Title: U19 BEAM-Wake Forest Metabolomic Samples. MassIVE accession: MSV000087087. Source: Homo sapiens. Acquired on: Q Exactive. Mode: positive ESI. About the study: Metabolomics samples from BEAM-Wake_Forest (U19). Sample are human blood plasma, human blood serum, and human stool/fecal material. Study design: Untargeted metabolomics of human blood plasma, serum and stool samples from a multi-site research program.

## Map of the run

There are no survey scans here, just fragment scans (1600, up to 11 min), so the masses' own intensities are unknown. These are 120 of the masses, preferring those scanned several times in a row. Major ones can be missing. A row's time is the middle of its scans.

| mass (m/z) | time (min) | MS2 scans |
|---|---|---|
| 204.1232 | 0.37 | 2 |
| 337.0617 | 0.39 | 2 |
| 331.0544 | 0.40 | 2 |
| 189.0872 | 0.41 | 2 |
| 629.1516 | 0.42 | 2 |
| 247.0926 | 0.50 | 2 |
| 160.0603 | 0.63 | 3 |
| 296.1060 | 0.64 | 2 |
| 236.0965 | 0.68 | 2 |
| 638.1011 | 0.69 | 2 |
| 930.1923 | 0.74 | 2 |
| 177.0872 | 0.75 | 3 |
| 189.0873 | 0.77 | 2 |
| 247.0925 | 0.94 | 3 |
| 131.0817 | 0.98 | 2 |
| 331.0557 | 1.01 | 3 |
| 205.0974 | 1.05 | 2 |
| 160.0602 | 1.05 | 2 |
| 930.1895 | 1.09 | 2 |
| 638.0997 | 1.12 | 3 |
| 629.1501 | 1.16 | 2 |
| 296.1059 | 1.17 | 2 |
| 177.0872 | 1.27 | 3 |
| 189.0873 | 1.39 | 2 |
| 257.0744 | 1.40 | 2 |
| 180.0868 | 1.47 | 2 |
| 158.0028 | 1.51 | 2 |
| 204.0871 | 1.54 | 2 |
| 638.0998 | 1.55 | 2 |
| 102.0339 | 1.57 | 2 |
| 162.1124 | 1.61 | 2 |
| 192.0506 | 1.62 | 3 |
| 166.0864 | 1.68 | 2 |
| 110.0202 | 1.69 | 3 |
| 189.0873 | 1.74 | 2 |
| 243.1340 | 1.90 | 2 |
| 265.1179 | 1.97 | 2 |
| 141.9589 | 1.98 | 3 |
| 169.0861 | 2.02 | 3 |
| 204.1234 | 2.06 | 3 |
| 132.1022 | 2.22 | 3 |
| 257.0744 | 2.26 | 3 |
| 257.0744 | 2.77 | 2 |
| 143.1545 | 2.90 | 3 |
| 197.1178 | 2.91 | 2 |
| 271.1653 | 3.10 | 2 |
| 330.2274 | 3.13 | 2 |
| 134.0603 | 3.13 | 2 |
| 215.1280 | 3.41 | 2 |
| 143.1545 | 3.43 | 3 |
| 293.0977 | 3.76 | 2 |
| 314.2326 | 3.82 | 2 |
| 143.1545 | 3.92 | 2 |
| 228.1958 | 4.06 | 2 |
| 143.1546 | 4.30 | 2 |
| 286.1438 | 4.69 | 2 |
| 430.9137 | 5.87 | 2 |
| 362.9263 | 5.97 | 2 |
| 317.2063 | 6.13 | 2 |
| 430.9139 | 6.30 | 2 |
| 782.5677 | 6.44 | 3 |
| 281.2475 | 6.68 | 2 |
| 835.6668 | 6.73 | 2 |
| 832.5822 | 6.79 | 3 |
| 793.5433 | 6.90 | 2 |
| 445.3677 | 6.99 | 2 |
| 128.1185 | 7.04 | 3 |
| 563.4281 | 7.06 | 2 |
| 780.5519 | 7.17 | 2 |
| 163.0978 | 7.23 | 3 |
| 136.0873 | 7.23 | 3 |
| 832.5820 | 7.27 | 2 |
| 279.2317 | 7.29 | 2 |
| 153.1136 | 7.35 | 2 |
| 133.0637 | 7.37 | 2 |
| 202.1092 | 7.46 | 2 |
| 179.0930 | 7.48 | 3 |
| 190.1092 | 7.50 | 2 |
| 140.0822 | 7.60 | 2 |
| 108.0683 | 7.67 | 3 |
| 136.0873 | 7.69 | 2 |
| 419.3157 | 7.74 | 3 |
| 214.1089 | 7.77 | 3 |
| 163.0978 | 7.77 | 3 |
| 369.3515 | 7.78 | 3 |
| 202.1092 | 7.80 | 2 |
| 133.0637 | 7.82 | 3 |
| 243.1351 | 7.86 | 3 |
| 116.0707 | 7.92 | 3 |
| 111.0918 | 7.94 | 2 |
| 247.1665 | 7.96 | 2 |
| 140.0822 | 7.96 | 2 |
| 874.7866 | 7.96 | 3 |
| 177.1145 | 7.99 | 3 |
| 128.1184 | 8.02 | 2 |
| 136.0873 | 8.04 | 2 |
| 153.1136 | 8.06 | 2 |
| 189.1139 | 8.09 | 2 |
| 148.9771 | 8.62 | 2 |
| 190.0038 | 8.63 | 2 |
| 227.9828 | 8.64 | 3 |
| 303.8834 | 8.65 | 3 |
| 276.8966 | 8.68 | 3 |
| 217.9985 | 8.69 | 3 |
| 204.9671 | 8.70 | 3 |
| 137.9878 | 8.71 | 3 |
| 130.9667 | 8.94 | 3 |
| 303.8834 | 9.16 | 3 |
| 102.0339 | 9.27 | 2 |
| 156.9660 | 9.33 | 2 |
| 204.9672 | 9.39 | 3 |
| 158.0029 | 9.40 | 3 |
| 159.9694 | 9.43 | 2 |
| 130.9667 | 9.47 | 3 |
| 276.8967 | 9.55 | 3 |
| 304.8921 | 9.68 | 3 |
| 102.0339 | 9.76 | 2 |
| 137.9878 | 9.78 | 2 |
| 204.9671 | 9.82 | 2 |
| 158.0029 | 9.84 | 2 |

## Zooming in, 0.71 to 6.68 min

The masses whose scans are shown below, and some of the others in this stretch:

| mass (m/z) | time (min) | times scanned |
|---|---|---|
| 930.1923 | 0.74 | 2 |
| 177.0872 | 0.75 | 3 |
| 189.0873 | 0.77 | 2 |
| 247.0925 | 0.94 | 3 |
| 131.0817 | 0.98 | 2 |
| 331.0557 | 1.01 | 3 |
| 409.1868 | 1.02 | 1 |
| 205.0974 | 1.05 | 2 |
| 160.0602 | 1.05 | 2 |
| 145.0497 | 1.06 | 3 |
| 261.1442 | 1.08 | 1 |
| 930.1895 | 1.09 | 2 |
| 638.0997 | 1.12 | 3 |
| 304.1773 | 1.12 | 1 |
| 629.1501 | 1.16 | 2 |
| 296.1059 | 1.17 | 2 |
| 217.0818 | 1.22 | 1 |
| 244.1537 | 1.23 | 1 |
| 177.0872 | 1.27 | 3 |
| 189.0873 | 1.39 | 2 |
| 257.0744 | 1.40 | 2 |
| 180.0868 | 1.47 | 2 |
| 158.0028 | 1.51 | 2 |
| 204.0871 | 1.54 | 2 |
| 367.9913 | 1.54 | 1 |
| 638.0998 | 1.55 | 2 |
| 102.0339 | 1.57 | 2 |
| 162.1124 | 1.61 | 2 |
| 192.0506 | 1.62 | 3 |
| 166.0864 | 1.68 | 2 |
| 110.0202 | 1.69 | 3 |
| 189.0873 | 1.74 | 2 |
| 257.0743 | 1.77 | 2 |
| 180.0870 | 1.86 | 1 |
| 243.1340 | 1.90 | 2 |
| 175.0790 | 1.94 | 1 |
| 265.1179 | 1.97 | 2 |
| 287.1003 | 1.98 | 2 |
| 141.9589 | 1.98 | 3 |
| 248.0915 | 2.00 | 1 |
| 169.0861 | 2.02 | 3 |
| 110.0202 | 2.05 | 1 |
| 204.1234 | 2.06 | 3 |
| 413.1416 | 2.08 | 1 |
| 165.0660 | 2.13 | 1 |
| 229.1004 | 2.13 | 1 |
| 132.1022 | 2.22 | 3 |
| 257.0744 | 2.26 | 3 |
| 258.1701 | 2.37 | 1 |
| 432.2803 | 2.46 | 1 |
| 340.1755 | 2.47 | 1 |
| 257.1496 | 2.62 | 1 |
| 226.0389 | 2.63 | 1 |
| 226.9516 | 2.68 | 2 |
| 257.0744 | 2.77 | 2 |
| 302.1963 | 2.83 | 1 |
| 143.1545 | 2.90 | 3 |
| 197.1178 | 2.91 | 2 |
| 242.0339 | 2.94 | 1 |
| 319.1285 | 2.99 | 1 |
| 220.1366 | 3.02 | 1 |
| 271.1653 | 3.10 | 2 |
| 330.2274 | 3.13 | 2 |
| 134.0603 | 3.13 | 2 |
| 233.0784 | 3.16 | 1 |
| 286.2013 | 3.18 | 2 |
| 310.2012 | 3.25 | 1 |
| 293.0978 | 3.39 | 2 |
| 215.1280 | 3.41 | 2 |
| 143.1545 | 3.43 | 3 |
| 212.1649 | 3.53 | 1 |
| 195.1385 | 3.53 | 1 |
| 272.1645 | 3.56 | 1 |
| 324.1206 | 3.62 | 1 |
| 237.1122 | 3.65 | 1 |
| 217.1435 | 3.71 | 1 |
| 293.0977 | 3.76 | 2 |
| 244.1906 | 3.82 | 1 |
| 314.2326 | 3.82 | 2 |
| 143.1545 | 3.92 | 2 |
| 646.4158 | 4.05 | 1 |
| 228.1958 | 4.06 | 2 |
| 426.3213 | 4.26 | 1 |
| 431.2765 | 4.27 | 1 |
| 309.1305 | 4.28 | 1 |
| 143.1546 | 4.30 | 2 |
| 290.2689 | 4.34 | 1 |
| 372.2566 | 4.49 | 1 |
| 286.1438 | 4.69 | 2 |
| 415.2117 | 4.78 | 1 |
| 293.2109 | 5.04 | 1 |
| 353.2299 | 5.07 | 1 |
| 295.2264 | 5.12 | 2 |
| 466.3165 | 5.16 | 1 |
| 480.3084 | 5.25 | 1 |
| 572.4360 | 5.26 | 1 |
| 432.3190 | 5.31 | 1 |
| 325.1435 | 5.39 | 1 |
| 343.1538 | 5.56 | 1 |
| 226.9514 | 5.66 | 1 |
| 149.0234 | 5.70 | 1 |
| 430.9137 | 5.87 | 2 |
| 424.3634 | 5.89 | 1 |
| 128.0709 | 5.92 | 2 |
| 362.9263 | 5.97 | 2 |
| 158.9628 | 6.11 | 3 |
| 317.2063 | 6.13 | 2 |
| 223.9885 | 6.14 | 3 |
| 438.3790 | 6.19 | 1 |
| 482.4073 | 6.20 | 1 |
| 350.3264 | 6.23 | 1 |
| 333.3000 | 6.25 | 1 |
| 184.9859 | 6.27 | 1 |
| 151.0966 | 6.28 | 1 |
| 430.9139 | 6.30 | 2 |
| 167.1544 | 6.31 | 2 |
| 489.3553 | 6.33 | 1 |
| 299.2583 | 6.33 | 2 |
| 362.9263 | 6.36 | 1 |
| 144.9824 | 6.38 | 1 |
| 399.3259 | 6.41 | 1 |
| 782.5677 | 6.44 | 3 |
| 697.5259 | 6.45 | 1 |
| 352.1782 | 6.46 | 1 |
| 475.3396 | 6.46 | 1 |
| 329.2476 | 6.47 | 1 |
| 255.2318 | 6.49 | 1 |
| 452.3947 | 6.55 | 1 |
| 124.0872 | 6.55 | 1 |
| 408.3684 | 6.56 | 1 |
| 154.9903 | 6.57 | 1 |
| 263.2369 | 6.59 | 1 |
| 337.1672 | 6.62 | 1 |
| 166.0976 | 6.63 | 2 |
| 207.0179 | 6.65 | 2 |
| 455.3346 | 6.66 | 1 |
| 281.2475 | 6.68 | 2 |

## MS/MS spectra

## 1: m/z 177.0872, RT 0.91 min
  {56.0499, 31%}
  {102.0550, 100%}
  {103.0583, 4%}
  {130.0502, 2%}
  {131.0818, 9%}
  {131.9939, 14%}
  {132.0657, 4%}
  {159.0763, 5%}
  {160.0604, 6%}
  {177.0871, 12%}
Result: Ion C6H13N2O4+, likely [M+H]+ of C6H12N2O4; structure open. Class: Carboxylic acids and derivatives.
Possible structures for C6H12N2O4 [M+H]+ (probability):
  Ethylenediaminediacetic acid, O=C(O)CNCCNCC(=O)O (0.48)
  2-[2-aminoethyl(carboxymethyl)amino]acetic acid, NCCN(CC(=O)O)CC(=O)O (0.32)
  other (0.20)
Assigned peaks:
  56.0499 C3H6N+
  102.0550 C4H8NO2+ loss of C2H5NO2
  131.0818 C5H11N2O2+ loss of CH2O2
  132.0657 C5H10NO3+ loss of CH3NO
  159.0763 C6H11N2O3+ loss of H2O
  160.0604 C6H10NO4+ loss of NH3
  177.0871 precursor

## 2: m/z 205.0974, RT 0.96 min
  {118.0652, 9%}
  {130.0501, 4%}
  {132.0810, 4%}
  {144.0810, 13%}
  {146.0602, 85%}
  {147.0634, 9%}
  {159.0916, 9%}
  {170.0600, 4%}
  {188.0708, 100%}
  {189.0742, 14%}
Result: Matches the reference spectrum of Tryptophan. Formula C11H12N2O2, ion [M+H]+, structure NC(Cc1c[nH]c2ccccc12)C(=O)O. Ambiguous: O=C(O)CNCc1c[nH]c2ccccc12 fits too.
Assigned peaks:
  118.0652 C8H8N+ loss of C3H5NO2
  132.0810 C9H10N+ loss of C2H3NO2
  144.0810 C10H10N+ loss of CH3NO2
  146.0602 C9H8NO+ loss of C2H5NO
  159.0916 C10H11N2+ loss of CH2O2
  170.0600 C11H8NO+ loss of H2O + NH3
  188.0708 C11H10NO2+ loss of NH3

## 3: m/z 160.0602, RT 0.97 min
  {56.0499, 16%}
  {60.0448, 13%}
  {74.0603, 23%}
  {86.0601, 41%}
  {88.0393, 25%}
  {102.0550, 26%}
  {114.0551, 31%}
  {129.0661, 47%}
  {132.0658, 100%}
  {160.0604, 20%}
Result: The ion is C6H10NO4+. Possibly formed in the source.
Assigned peaks:
  56.0499 C3H6N+
  60.0448 C2H6NO+
  74.0603 C3H8NO+ loss of C3H2O3
  86.0601 C4H8NO+ loss of C2H2O3
  88.0393 C3H6NO2+ loss of C3H4O2
  102.0550 C4H8NO2+ loss of C2H2O2
  114.0551 C5H8NO2+ loss of CH2O2
  132.0658 C5H10NO3+ loss of CO
  160.0604 precursor

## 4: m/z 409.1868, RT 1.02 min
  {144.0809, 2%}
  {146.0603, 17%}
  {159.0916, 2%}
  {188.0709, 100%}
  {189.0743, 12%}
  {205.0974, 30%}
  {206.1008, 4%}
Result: Elutes with scan 2, and together they fit one molecule, C11H12N2O2, as [M+H]+ there and [2M+H]+ here. So this ion is probably C22H25N4O4+.
Assigned peaks:
  146.0603 C9H8NO+
  188.0709 C11H10NO2+
  205.0974 C11H13N2O2+

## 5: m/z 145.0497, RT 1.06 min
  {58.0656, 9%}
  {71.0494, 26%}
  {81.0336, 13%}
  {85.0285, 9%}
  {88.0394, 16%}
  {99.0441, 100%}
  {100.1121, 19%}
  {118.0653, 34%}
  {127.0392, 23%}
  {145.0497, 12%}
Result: The ion is C6H9O4+.
Assigned peaks:
  71.0494 C4H7O+ loss of C2H2O3
  81.0336 C5H5O+ loss of CH2O2 + H2O
  85.0285 C4H5O2+ loss of C2H4O2
  99.0441 C5H7O2+ loss of CH2O2
  127.0392 C6H7O3+ loss of H2O
  145.0497 precursor

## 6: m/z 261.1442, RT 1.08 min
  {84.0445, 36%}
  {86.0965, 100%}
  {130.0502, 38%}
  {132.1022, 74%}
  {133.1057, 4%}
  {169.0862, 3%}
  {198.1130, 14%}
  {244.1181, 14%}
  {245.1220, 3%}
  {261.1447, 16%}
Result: Putatively gamma-Glutamylleucine (C11H20N2O5, [M+H]+): CC(C)CC(NC(=O)CCC(N)C(=O)O)C(=O)O A positional isomer or stereoisomer could give the same spectrum. Belongs to Organic acids and derivatives > Carboxylic acids and derivatives.
Assigned peaks:
  84.0445 C4H6NO+
  86.0965 C5H12N+
  130.0502 C5H8NO3+
  132.1022 C6H14NO2+
  169.0862 C9H13O3+ loss of C2H8N2O2
  198.1130 C10H16NO3+ loss of CH5NO2
  244.1181 C11H18NO5+ loss of NH3
  261.1447 precursor

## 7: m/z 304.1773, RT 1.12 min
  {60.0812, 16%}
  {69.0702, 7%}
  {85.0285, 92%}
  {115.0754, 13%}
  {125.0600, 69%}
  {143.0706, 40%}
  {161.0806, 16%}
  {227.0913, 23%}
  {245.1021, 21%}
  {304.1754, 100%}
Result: Tentatively N=C(N)NCCCC1NC(=O)C(Cc2ccccc2)NC1=O or a related isomer (C15H21N5O2, [M+H]+). A better scan would help confirm this.
Assigned peaks:
  60.0812 C3H10N+
  69.0702 C5H9+
  85.0285 C4H5O2+
  115.0754 C6H11O2+
  125.0600 C7H9O2+
  304.1754 precursor

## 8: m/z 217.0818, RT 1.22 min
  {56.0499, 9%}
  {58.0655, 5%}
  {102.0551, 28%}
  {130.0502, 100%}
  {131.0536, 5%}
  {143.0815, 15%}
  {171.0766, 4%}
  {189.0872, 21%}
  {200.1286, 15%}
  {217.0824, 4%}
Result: The ion is C8H13N2O5+. Class: Carboxylic acids and derivatives.
Assigned peaks:
  56.0499 C3H6N+
  58.0655 C3H8N+
  102.0551 C4H8NO2+
  130.0502 C5H8NO3+ loss of C3H5NO2
  143.0815 C6H11N2O2+ loss of C2H2O3
  189.0872 C7H13N2O4+ loss of CO
  217.0824 precursor

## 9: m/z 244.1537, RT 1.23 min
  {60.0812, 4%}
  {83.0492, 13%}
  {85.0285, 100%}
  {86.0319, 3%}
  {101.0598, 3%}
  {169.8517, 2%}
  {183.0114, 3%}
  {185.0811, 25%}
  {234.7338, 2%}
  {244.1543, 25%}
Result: Lipid CAR 5:1 (C12H22NO4, [M]+), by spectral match. Class: acylcarnitine.
Assigned peaks:
  60.0812 C3H10N+
  83.0492 C5H7O+
  85.0285 C4H5O2+
  101.0598 C5H9O2+
  185.0811 C9H13O4+ loss of C3H9N
  244.1543 precursor

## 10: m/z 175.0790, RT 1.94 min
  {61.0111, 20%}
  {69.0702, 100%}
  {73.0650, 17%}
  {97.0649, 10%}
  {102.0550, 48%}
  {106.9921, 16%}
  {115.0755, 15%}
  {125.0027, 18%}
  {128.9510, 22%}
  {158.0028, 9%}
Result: The ion is C8H15O2S+. This ion alone may not settle the call.
Assigned peaks:
  61.0111 C2H5S+
  69.0702 C5H9+
  73.0650 C4H9O+
  97.0649 C6H9O+ loss of C2H6OS
  115.0755 C6H11O2+ loss of C2H4S

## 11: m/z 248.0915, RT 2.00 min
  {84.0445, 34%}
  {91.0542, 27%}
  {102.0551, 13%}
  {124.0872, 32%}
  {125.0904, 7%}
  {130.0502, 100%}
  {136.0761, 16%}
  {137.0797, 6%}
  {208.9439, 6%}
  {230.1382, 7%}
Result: The ion is C13H14NO4+.
Assigned peaks:
  84.0445 C4H6NO+
  91.0542 C7H7+
  102.0551 C4H8NO2+
  130.0502 C5H8NO3+
  136.0761 C8H10NO+

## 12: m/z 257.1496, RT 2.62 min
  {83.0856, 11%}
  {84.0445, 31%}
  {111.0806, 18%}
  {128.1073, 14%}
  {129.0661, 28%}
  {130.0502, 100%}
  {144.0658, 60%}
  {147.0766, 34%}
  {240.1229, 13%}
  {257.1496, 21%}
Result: C12H20N2O4, [M+H]+, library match (level 2). SMILES OC(=O)C(CCC(N)=O)NC(=O)C=CCCCC A positional isomer or stereoisomer could give the same spectrum.
Assigned peaks:
  83.0856 C6H11+ from *C=CCCCC
  84.0445 C4H6NO+
  111.0806 C7H11O+ from *C(=O)C=CCCCC
  128.1073 C7H14NO+ from *NC(=O)C=CCCCC
  129.0661 C5H9N2O2+
  130.0502 C5H8NO3+ from *C(CCC(N)=O)C(=O)O
  147.0766 C5H11N2O3+ from *NC(CCC(N)=O)C(=O)O
  240.1229 C12H18NO4+ loss of NH3
  257.1496 precursor

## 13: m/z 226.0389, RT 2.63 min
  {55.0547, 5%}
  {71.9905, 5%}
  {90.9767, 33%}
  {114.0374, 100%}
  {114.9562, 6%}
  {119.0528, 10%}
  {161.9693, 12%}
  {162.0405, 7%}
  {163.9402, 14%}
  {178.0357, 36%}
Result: Ion C7H16NOS3+, likely [M+H]+ of C7H15NOS3; structure open.
Possible structures for C7H15NOS3 [M+H]+ (probability):
  methyl N-(4-methylsulfinylbutyl)carbamodithioate, CSC(=S)NCCCCS(C)=O (0.33)
  other (0.67)
Assigned peaks:
  55.0547 C4H7+
  71.9905 C2H2NS+
  114.0374 C5H8NS+
  119.0528 C5H11OS+
  162.0405 C6H12NS2+ loss of CH4OS
  178.0357 C6H12NOS2+ loss of CH4S

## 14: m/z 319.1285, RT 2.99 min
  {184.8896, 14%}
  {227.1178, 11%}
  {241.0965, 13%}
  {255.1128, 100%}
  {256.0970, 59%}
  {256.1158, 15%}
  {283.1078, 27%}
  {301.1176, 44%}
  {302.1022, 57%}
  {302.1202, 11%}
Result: Ion C16H19N2O5+, likely [M+H]+ of C16H18N2O5; structure open.
Possible structures for C16H18N2O5 [M+H]+ (probability):
  C=CC1=C(C)C(=O)NC1=CC1(O)NC(=O)C(CCC(=O)O)=C1C (0.16)
  C=CC1=C(C)C(=O)NC1(O)C=C1NC(=O)C(CCC(=O)O)=C1C (0.15)
  C=CC1=C(C)C(O)(C=C2NC(=O)C(CCC(=O)O)=C2C)NC1=O (0.12)
  C=CC1=C(C)C(=CC2(O)NC(=O)C(CCC(=O)O)=C2C)NC1=O (0.12)
  other (0.45)
Assigned peaks:
  227.1178 C14H15N2O+ loss of C2H4O4
  241.0965 C14H13N2O2+ loss of C2H6O3
  255.1128 C15H15N2O2+ loss of CH2O2 + H2O
  256.0970 C15H14NO3+ loss of CH5NO2
  283.1078 C16H15N2O3+ loss of 2 H2O
  301.1176 C16H17N2O4+ loss of H2O
  302.1022 C16H16NO5+ loss of NH3

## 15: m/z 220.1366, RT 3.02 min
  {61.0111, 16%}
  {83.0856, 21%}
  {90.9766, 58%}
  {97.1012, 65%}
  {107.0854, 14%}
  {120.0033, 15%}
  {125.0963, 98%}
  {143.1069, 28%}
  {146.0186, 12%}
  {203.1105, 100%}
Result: The ion is C10H22NO2S+. Class: Lactones.
Assigned peaks:
  61.0111 C2H5S+
  83.0856 C6H11+
  97.1012 C7H13+
  107.0854 C8H11+
  125.0963 C8H13O+
  143.1069 C8H15O2+ loss of C2H7NS
  203.1105 C10H19O2S+ loss of NH3

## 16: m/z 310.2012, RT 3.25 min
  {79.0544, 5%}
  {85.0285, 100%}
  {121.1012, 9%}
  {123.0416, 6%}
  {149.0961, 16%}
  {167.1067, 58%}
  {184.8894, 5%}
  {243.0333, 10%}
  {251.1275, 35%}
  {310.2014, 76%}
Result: The ion is C17H28NO4+.
Assigned peaks:
  79.0544 C6H7+
  85.0285 C4H5O2+
  121.1012 C9H13+
  149.0961 C10H13O+
  167.1067 C10H15O2+
  251.1275 C14H19O4+ loss of C3H9N
  310.2014 precursor

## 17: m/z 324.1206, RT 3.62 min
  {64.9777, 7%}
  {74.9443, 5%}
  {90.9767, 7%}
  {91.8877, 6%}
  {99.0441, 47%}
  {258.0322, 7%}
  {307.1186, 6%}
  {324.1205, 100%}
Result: The ion is C17H19NNaO4+. Class: Benzodioxoles. This ion alone may not settle the call.
Assigned peaks:
  99.0441 C5H7O2+
  307.1186 C17H18NNaO3+•
  324.1205 precursor

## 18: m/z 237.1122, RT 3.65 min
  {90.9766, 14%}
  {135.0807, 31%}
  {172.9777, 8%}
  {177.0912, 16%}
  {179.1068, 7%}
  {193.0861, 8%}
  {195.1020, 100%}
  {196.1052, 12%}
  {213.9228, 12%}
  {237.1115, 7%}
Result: The ion is C13H17O4+.
Assigned peaks:
  135.0807 C9H11O+
  177.0912 C11H13O2+ loss of C2H4O2
  179.1068 C11H15O2+ loss of C2H2O2
  193.0861 C11H13O3+ loss of C2H4O
  195.1020 C11H15O3+ loss of C2H2O
  237.1115 precursor

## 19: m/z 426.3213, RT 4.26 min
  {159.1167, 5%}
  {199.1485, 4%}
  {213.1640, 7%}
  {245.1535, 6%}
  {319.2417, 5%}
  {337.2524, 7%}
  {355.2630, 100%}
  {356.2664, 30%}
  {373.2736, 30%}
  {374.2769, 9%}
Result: cholic acid, C24H40O5, [M+NH4]+, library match (level 2). SMILES CC(CCC(=O)O)C1CCC2C3C(O)CC4CC(O)CCC4(C)C3CC(O)C12C. Belongs to Lipids and lipid-like molecules > Steroids and steroid derivatives.
Assigned peaks:
  159.1167 C12H15+
  199.1485 C15H19+
  213.1640 C16H21+
  337.2524 C24H33O+
  355.2630 C24H35O2+
  373.2736 C24H37O3+ loss of 2 H2O + NH3

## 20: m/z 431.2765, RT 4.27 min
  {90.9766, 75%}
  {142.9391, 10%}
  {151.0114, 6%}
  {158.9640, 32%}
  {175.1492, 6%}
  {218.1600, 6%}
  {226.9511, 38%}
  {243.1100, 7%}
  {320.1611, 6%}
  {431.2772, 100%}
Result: Appears at about the same time as scan 19, and together they fit one molecule, C24H40O5, as [M+NH4]+ there and [M+Na]+ here. So this ion is probably C24H40NaO5+.

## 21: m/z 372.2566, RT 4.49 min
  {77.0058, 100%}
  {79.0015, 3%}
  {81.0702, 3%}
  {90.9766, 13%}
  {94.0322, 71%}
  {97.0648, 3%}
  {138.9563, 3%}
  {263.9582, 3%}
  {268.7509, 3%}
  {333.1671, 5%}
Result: Formula candidates: C20H38NO3S+, score 0.71. The first would be C20H37NO3S as [M+H]+. Assuming C20H38NO3S+: fragment formulas: 94.0322 C2H8NOS+, 77.0058 C2H5OS+. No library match.

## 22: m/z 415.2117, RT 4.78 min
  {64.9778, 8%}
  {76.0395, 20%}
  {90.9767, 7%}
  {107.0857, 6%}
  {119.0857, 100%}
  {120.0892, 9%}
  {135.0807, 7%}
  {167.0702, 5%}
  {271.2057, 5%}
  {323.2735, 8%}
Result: The ion is C24H31O6+.
Assigned peaks:
  107.0857 C8H11+
  119.0857 C9H11+
  135.0807 C9H11O+
  167.0702 C9H11O3+
  271.2057 C19H27O+

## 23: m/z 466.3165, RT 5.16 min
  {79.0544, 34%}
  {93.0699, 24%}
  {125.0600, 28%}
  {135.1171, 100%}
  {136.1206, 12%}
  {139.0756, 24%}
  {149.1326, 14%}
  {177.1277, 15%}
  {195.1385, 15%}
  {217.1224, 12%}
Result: The ion is C26H44NO6+.
Assigned peaks:
  79.0544 C6H7+
  93.0699 C7H9+
  125.0600 C7H9O2+
  135.1171 C10H15+
  139.0756 C8H11O2+
  149.1326 C11H17+
  177.1277 C12H17O+
  195.1385 C12H19O2+
  217.1224 C14H17O2+

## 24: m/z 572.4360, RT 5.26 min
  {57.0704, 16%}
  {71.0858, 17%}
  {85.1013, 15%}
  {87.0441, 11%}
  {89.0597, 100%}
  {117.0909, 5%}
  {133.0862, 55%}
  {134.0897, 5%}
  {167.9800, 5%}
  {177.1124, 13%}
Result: Tentatively CCCCCCCCCCOCCOCCOCCOCCOCCOCCOCCOCCOCCO or a related isomer (C28H58O10, [M+NH4]+). Class: Organooxygen compounds.
Assigned peaks:
  57.0704 C4H9+
  71.0858 C5H11+
  85.1013 C6H13+
  87.0441 C4H7O2+
  89.0597 C4H9O2+
  117.0909 C6H13O2+
  133.0862 C6H13O3+
  177.1124 C8H17O4+

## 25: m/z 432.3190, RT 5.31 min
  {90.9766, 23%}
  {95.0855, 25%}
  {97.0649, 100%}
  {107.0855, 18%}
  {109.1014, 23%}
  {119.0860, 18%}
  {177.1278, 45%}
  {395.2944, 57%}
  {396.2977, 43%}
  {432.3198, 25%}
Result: Likely CC(CCCC(C)C1CCC2C3C(O)CC4=CC(=O)CCC4(C)C3CCC12C)C(=O)O (C27H42O4, [M+H]+). Class: Steroids and steroid derivatives. What was isolated is the M+1 isotope of that ion.

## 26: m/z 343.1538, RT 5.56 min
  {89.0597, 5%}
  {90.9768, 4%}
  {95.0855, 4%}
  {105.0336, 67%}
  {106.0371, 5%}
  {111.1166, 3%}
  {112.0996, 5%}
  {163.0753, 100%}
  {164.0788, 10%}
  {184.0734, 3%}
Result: The ion is C20H23O5+. Class: Benzene and substituted derivatives.
Assigned peaks:
  105.0336 C7H5O+
  163.0753 C10H11O2+

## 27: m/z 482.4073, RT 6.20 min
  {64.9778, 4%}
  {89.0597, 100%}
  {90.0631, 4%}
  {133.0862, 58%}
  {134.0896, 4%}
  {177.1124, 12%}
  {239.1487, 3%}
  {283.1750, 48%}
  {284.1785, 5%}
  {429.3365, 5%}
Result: Ion C25H56NO7+, likely [M+NH4]+ of C25H52O7; structure open.
Possible structures for C25H52O7 [M+NH4]+ (probability):
  CCCCCCCCCCCCCOCCOCCOCCOCCOCCOCCO (0.27)
  CCCCCCCCCCCC(C)OCCOCCOCCOCCOCCOCCO (in silico) (0.08)
  other (0.65)
Assigned peaks:
  283.1750 C12H27O7+

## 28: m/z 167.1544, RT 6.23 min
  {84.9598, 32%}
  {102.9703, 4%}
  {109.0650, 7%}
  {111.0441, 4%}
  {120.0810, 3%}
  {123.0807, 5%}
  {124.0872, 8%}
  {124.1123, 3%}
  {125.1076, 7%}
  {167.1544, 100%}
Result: Tentative composition C10H19N2+. The call may need more than this one scan.

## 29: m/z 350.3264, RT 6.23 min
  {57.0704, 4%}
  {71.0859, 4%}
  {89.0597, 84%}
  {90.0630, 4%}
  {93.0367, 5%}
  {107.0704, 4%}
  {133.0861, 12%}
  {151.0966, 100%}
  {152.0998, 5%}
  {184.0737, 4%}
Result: Tentatively 2-[2-(2-tridecoxyethoxy)ethoxy]ethanol, CCCCCCCCCCCCCOCCOCCOCCO or a related isomer (C19H40O4, [M+NH4]+).
Assigned peaks:
  151.0966 C6H15O4+

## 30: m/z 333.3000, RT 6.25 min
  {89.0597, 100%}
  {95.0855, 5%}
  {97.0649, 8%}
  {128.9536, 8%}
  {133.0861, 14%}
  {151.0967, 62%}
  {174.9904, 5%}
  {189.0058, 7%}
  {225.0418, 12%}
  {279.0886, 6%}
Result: Appears at about the same time as scan 29, and the two masses fit one molecule, C19H40O4, as [M+NH4]+ there and [M+H]+ here. Tentatively 2-[2-(2-tridecoxyethoxy)ethoxy]ethanol, CCCCCCCCCCCCCOCCOCCOCCO or a related isomer (C19H40O4, [M+H]+). Class: Organooxygen compounds.
Assigned peaks:
  95.0855 C7H11+
  97.0649 C6H9O+
  151.0967 C6H15O4+

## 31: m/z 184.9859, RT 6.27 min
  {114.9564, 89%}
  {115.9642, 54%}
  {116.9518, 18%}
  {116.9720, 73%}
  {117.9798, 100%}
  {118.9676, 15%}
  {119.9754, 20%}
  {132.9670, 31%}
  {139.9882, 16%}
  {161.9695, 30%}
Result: Likely inorganic or metal-containing ion.

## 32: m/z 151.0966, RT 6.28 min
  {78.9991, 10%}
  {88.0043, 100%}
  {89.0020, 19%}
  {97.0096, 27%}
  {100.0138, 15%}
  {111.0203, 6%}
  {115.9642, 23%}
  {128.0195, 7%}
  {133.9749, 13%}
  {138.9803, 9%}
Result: Tentative composition C6H15O4+. Possibly formed in the source. Some main peaks are unassigned, so the spectrum may be mixed.

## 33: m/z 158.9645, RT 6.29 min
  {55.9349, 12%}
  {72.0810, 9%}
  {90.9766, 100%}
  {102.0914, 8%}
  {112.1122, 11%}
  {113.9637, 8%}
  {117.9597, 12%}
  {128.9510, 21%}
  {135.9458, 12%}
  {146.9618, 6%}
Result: Likely salt cluster ion.

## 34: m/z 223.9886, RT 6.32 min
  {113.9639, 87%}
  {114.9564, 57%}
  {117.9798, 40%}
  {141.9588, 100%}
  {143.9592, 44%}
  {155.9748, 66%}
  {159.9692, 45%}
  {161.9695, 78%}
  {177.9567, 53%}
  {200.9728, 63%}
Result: Likely inorganic or metal-containing ion.

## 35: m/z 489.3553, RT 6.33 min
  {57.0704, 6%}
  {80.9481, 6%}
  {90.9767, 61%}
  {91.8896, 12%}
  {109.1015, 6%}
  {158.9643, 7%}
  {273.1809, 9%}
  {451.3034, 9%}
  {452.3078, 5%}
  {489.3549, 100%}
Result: Tentative composition C28H50NaO5+. This ion alone may not settle the call.

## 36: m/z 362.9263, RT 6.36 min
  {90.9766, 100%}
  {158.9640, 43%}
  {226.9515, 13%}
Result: Likely salt cluster ion.

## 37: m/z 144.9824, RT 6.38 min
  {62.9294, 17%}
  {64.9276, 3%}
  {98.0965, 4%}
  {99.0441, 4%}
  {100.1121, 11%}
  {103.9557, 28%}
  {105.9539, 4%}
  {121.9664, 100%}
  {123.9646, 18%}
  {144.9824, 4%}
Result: Likely inorganic or metal-containing ion.

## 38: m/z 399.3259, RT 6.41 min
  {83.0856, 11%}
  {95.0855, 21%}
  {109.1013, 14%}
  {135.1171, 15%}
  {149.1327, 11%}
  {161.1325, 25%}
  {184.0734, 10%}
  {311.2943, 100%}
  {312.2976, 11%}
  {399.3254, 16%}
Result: The ion is C27H43O2+. A better scan would help confirm this.
Assigned peaks:
  83.0856 C6H11+
  95.0855 C7H11+
  109.1013 C8H13+
  135.1171 C10H15+
  149.1327 C11H17+
  161.1325 C12H17+
  311.2943 C20H39O2+ loss of C7H4
  399.3254 precursor

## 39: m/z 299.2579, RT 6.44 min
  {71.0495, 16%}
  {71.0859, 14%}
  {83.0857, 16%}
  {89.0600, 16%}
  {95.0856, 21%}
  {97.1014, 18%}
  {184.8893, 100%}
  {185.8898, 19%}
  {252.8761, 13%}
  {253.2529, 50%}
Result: Ion C18H35O3+, likely [M+H]+ of C18H34O3; structure open.
Possible structures for C18H34O3 [M+H]+ (probability):
  5-Ketostearic acid, CCCCCCCCCCCCCC(=O)CCCC(=O)O (0.26)
  other (0.74)
Assigned peaks:
  71.0495 C4H7O+
  71.0859 C5H11+
  83.0857 C6H11+
  95.0856 C7H11+
  97.1014 C7H13+
  253.2529 C17H33O+ loss of CH2O2

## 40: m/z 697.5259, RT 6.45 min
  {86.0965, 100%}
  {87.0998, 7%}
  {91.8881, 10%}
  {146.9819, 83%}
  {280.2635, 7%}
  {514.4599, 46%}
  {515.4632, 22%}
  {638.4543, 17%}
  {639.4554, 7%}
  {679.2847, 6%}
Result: Lipid SM 32:1;O2 (C37H75N2O6P, [M+Na]+); chains and positions are not fixed.
Assigned peaks:
  86.0965 C5H12N+
  146.9819 C2H5NaO4P+
  280.2635 C18H34NO+
  514.4599 C32H61NNaO2+
  638.4543 C34H66NNaO6P+ loss of C3H9N

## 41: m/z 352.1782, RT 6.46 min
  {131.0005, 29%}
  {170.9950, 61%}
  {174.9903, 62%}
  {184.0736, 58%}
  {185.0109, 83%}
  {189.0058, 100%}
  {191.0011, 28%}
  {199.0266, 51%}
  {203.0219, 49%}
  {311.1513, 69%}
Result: No confident formula. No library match.

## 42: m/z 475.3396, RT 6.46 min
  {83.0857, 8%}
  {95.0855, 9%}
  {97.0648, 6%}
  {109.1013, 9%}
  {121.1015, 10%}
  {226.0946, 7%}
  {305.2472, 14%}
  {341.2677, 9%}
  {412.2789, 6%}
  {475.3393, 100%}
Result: Tentative composition C27H48NaO5+. This ion alone may not settle the call.
Assigned peaks:
  83.0857 C6H11+
  95.0855 C7H11+
  97.0648 C6H9O+
  109.1013 C8H13+
  121.1015 C9H13+
  305.2472 C20H33O2+
  475.3393 precursor

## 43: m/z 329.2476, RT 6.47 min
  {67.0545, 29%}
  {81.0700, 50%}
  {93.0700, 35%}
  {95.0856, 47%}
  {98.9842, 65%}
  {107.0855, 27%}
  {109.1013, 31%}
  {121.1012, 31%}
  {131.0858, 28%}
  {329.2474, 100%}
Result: The ion is C22H33O2+. Class: Fatty Acyls.
Assigned peaks:
  67.0545 C5H7+
  81.0700 C6H9+
  93.0700 C7H9+
  95.0856 C7H11+
  107.0855 C8H11+
  109.1013 C8H13+
  121.1012 C9H13+
  131.0858 C10H11+
  329.2474 precursor

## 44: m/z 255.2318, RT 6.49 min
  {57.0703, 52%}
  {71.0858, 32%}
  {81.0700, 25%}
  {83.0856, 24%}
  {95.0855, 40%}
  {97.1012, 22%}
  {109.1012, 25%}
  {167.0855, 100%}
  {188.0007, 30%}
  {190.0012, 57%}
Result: The ion is C16H31O2+.
Assigned peaks:
  57.0703 C4H9+
  71.0858 C5H11+
  81.0700 C6H9+
  83.0856 C6H11+
  95.0855 C7H11+
  97.1012 C7H13+
  109.1012 C8H13+

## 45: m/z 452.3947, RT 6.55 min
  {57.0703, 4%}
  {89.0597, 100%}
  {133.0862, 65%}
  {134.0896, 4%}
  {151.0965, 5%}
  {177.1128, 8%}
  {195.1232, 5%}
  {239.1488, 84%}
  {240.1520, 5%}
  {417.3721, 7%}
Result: [M+NH4]+ of C24H50O6; probably CCCCCCCCCCCCCCOCCOCCOCCOCCOCCO or a near isomer. Class: Organooxygen compounds.
Assigned peaks:
  151.0965 C6H15O4+
  195.1232 C8H19O5+
  239.1488 C10H23O6+

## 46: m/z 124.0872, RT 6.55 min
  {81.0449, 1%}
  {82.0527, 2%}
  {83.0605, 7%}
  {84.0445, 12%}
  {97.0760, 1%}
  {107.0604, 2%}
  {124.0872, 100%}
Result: The ion is C6H10N3+.

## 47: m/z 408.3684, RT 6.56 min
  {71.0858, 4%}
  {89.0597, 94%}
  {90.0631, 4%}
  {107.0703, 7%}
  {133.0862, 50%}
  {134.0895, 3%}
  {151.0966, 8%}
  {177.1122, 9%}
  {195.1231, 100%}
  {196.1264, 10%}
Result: Tentatively 2-[2-[2-(2-tetradecoxyethoxy)ethoxy]ethoxy]ethanol, CCCCCCCCCCCCCCOCCOCCOCCOCCO or a related isomer (C22H46O5, [M+NH4]+). Class: Organooxygen compounds.
Assigned peaks:
  107.0703 C4H11O3+
  151.0966 C6H15O4+
  195.1231 C8H19O5+

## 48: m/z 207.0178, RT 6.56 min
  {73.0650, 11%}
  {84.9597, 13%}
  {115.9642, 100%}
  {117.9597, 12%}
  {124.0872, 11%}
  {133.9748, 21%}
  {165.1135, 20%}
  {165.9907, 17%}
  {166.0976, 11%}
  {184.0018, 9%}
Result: No confident formula. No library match.

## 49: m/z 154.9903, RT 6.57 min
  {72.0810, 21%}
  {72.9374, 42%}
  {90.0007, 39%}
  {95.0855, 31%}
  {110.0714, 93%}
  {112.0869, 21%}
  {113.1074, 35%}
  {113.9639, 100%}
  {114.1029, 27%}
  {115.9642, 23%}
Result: Probably not a sample metabolite as such: iron adduct ion, FeC4H7N2O+.

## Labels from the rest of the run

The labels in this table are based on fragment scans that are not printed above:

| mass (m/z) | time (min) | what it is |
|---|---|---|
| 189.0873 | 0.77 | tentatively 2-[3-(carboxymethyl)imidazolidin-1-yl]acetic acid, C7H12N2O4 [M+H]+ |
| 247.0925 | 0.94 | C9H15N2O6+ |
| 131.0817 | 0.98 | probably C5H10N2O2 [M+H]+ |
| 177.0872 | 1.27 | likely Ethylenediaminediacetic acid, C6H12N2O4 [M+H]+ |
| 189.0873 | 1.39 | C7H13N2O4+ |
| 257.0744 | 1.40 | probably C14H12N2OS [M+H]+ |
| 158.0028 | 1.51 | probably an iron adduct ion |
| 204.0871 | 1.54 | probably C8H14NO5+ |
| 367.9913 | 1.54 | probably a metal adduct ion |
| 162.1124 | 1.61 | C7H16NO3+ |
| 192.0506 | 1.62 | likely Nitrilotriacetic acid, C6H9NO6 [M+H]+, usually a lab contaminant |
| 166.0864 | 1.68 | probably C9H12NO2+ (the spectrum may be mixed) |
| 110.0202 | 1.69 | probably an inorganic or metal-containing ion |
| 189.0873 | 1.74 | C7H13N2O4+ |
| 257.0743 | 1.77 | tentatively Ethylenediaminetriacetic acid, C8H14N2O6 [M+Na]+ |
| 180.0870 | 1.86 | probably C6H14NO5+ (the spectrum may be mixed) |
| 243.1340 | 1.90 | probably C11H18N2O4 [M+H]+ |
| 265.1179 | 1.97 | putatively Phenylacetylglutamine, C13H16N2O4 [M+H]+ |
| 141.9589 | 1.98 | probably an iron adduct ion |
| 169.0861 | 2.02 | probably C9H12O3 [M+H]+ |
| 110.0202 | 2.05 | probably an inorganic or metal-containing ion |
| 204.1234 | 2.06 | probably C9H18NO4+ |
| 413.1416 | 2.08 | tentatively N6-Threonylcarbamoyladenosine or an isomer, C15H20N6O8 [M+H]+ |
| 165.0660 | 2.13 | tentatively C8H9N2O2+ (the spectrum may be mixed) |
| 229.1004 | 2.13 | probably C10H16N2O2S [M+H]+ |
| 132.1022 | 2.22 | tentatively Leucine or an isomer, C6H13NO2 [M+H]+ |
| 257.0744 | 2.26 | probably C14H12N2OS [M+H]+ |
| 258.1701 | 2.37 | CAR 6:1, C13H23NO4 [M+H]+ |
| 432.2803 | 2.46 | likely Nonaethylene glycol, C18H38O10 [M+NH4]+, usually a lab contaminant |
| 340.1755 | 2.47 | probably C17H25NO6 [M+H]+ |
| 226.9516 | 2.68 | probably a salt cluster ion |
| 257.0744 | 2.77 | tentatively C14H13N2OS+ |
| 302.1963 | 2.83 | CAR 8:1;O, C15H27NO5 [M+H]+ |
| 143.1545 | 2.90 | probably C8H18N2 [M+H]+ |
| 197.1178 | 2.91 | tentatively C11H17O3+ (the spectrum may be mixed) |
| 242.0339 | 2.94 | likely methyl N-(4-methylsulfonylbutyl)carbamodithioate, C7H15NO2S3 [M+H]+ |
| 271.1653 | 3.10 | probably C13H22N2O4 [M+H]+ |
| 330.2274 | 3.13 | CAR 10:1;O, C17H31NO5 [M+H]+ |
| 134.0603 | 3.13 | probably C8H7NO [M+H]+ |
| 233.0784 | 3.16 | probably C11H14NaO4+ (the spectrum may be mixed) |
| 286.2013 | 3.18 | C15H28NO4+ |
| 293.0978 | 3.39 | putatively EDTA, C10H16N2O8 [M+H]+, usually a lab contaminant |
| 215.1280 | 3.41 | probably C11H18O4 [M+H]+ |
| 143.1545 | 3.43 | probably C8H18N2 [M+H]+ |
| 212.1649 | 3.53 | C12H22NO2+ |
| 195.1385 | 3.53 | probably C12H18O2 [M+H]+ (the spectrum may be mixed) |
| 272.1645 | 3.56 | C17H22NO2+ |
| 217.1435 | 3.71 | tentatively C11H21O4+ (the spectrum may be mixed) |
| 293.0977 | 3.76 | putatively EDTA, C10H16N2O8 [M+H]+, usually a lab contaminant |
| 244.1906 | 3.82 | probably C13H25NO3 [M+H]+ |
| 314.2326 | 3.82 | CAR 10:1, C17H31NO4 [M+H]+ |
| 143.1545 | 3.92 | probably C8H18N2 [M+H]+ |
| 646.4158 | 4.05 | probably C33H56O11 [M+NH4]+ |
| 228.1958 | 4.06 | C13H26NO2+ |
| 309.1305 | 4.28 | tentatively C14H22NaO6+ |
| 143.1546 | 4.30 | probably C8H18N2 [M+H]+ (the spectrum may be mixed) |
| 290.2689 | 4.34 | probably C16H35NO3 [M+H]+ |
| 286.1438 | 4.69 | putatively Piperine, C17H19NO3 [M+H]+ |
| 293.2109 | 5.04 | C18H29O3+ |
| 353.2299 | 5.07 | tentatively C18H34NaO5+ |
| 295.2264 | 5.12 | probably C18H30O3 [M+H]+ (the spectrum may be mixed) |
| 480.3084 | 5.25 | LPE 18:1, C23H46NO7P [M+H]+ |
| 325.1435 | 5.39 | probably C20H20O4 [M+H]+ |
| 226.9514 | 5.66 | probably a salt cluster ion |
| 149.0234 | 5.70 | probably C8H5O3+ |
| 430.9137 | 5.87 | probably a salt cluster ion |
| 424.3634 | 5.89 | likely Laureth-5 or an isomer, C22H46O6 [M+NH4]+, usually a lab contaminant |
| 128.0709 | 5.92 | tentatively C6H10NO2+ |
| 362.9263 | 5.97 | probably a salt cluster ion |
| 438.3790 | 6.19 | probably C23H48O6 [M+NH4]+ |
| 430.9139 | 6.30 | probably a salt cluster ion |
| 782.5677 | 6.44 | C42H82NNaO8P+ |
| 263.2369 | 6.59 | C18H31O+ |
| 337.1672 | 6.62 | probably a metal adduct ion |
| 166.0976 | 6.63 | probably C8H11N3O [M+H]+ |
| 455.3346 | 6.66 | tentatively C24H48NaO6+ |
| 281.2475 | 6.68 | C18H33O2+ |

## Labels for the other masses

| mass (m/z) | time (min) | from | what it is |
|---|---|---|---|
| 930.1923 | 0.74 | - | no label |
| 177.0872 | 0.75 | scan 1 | probably C6H12N2O4 [M+H]+ |
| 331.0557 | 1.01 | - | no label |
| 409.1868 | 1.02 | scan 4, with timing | probably [2M+H]+ of the molecule that gives 205.0974 (putatively Tryptophan or an isomer) |
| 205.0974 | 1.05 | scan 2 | putatively Tryptophan or an isomer, C11H12N2O2 [M+H]+ |
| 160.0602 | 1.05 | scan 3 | C6H10NO4+ |
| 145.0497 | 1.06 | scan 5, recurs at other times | C6H9O4+ (perhaps background, or a peak's tail) |
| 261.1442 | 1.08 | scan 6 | putatively gamma-Glutamylleucine or an isomer, C11H20N2O5 [M+H]+ |
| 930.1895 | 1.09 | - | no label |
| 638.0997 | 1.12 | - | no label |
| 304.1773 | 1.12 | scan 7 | tentatively N=C(N)NCCCC1NC(=O)C(Cc2ccccc2)NC1=O or an isomer, C15H21N5O2 [M+H]+ |
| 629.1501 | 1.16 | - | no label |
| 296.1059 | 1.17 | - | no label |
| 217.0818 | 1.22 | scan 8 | C8H13N2O5+ |
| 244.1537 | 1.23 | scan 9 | putatively CAR 5:1, C12H22NO4 [M]+ |
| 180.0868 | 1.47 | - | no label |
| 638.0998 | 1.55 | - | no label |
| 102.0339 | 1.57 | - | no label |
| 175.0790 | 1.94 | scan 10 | probably C8H15O2S+ |
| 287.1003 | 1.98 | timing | probably [M+Na]+ of the molecule that gives 265.1179 (putatively Phenylacetylglutamine) |
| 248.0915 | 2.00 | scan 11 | C13H14NO4+ |
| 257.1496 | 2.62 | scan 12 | putatively CCCCC=CC(=O)NC(CCC(N)=O)C(=O)O, C12H20N2O4 [M+H]+ |
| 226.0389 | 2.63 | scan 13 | probably C7H15NOS3 [M+H]+ |
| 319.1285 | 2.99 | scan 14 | probably C16H18N2O5 [M+H]+ |
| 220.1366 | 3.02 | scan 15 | C10H22NO2S+ |
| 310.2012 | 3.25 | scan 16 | C17H28NO4+ |
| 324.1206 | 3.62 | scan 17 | probably C17H19NNaO4+ |
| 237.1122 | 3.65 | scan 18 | C13H17O4+ |
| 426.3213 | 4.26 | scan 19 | putatively cholic acid, C24H40O5 [M+NH4]+ |
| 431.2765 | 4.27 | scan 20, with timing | probably [M+Na]+ of the molecule that gives 426.3213 (putatively cholic acid) |
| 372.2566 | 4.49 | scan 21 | no label |
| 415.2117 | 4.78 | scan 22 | C24H31O6+ |
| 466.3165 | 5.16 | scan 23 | C26H44NO6+ |
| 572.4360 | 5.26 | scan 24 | tentatively CCCCCCCCCCOCCOCCOCCOCCOCCOCCOCCOCCOCCO or an isomer, C28H58O10 [M+NH4]+, usually a lab contaminant |
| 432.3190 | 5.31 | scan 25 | perhaps an isotope peak of C27H43O4+ |
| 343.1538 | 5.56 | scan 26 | C20H23O5+ |
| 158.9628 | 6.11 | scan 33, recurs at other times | probably a salt cluster ion (perhaps background, or a peak's tail) |
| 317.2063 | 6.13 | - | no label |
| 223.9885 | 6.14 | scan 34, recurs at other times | probably an inorganic or metal-containing ion (perhaps background, or a peak's tail) |
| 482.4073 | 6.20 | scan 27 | probably C25H52O7 [M+NH4]+ |
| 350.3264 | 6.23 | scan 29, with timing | probably [M+NH4]+ of the molecule that gives 333.3000 (tentatively 2-[2-(2-tridecoxyethoxy)ethoxy]ethanol or an isomer), usually a lab contaminant |
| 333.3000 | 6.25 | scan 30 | tentatively 2-[2-(2-tridecoxyethoxy)ethoxy]ethanol or an isomer, C19H40O4 [M+H]+, usually a lab contaminant |
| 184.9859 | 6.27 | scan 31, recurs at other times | probably an inorganic or metal-containing ion (perhaps background, or a peak's tail) |
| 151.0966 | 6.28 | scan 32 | tentatively C6H15O4+ (the spectrum may be mixed) |
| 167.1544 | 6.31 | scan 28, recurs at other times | tentatively C10H19N2+ (perhaps background, or a peak's tail) |
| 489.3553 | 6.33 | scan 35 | tentatively C28H50NaO5+ |
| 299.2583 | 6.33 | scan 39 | probably C18H34O3 [M+H]+ |
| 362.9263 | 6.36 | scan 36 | probably a salt cluster ion |
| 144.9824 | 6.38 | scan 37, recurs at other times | probably an inorganic or metal-containing ion (perhaps background, or a peak's tail) |
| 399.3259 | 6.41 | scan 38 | probably C27H43O2+ |
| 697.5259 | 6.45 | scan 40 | SM 32:1;O2, C37H75N2O6P [M+Na]+ |
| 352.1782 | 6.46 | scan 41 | no label |
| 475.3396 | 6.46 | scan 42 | tentatively C27H48NaO5+ |
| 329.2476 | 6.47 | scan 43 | C22H33O2+ |
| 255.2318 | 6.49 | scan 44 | C16H31O2+ |
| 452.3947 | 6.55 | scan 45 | likely CCCCCCCCCCCCCCOCCOCCOCCOCCOCCO or an isomer, C24H50O6 [M+NH4]+, usually a lab contaminant |
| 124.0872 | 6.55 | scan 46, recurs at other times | probably C6H10N3+ (perhaps background, or a peak's tail) |
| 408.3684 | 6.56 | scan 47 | tentatively 2-[2-[2-(2-tetradecoxyethoxy)ethoxy]ethoxy]ethanol or an isomer, C22H46O5 [M+NH4]+, usually a lab contaminant |
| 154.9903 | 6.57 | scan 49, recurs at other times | probably an iron adduct ion (perhaps background, or a peak's tail) |
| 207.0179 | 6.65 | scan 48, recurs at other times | no label (perhaps background, or a peak's tail) |

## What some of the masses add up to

- At 1.05 min, 2 masses probably come from one molecule, putatively Tryptophan or an isomer (C11H12N2O2): 205.0974 [M+H]+ and 409.1868 [2M+H]+.
- At 1.97 min, 2 masses probably come from one molecule, putatively Phenylacetylglutamine (C13H16N2O4): 265.1179 [M+H]+ and 287.1003 [M+Na]+.
- At 4.26 min, 2 masses probably come from one molecule, putatively cholic acid (C24H40O5): 426.3213 [M+NH4]+ and 431.2765 [M+Na]+.
- At 6.25 min, 2 masses probably come from one molecule, tentatively 2-[2-(2-tridecoxyethoxy)ethoxy]ethanol or an isomer (C19H40O4), usually a lab contaminant: 333.3000 [M+H]+ and 350.3264 [M+NH4]+.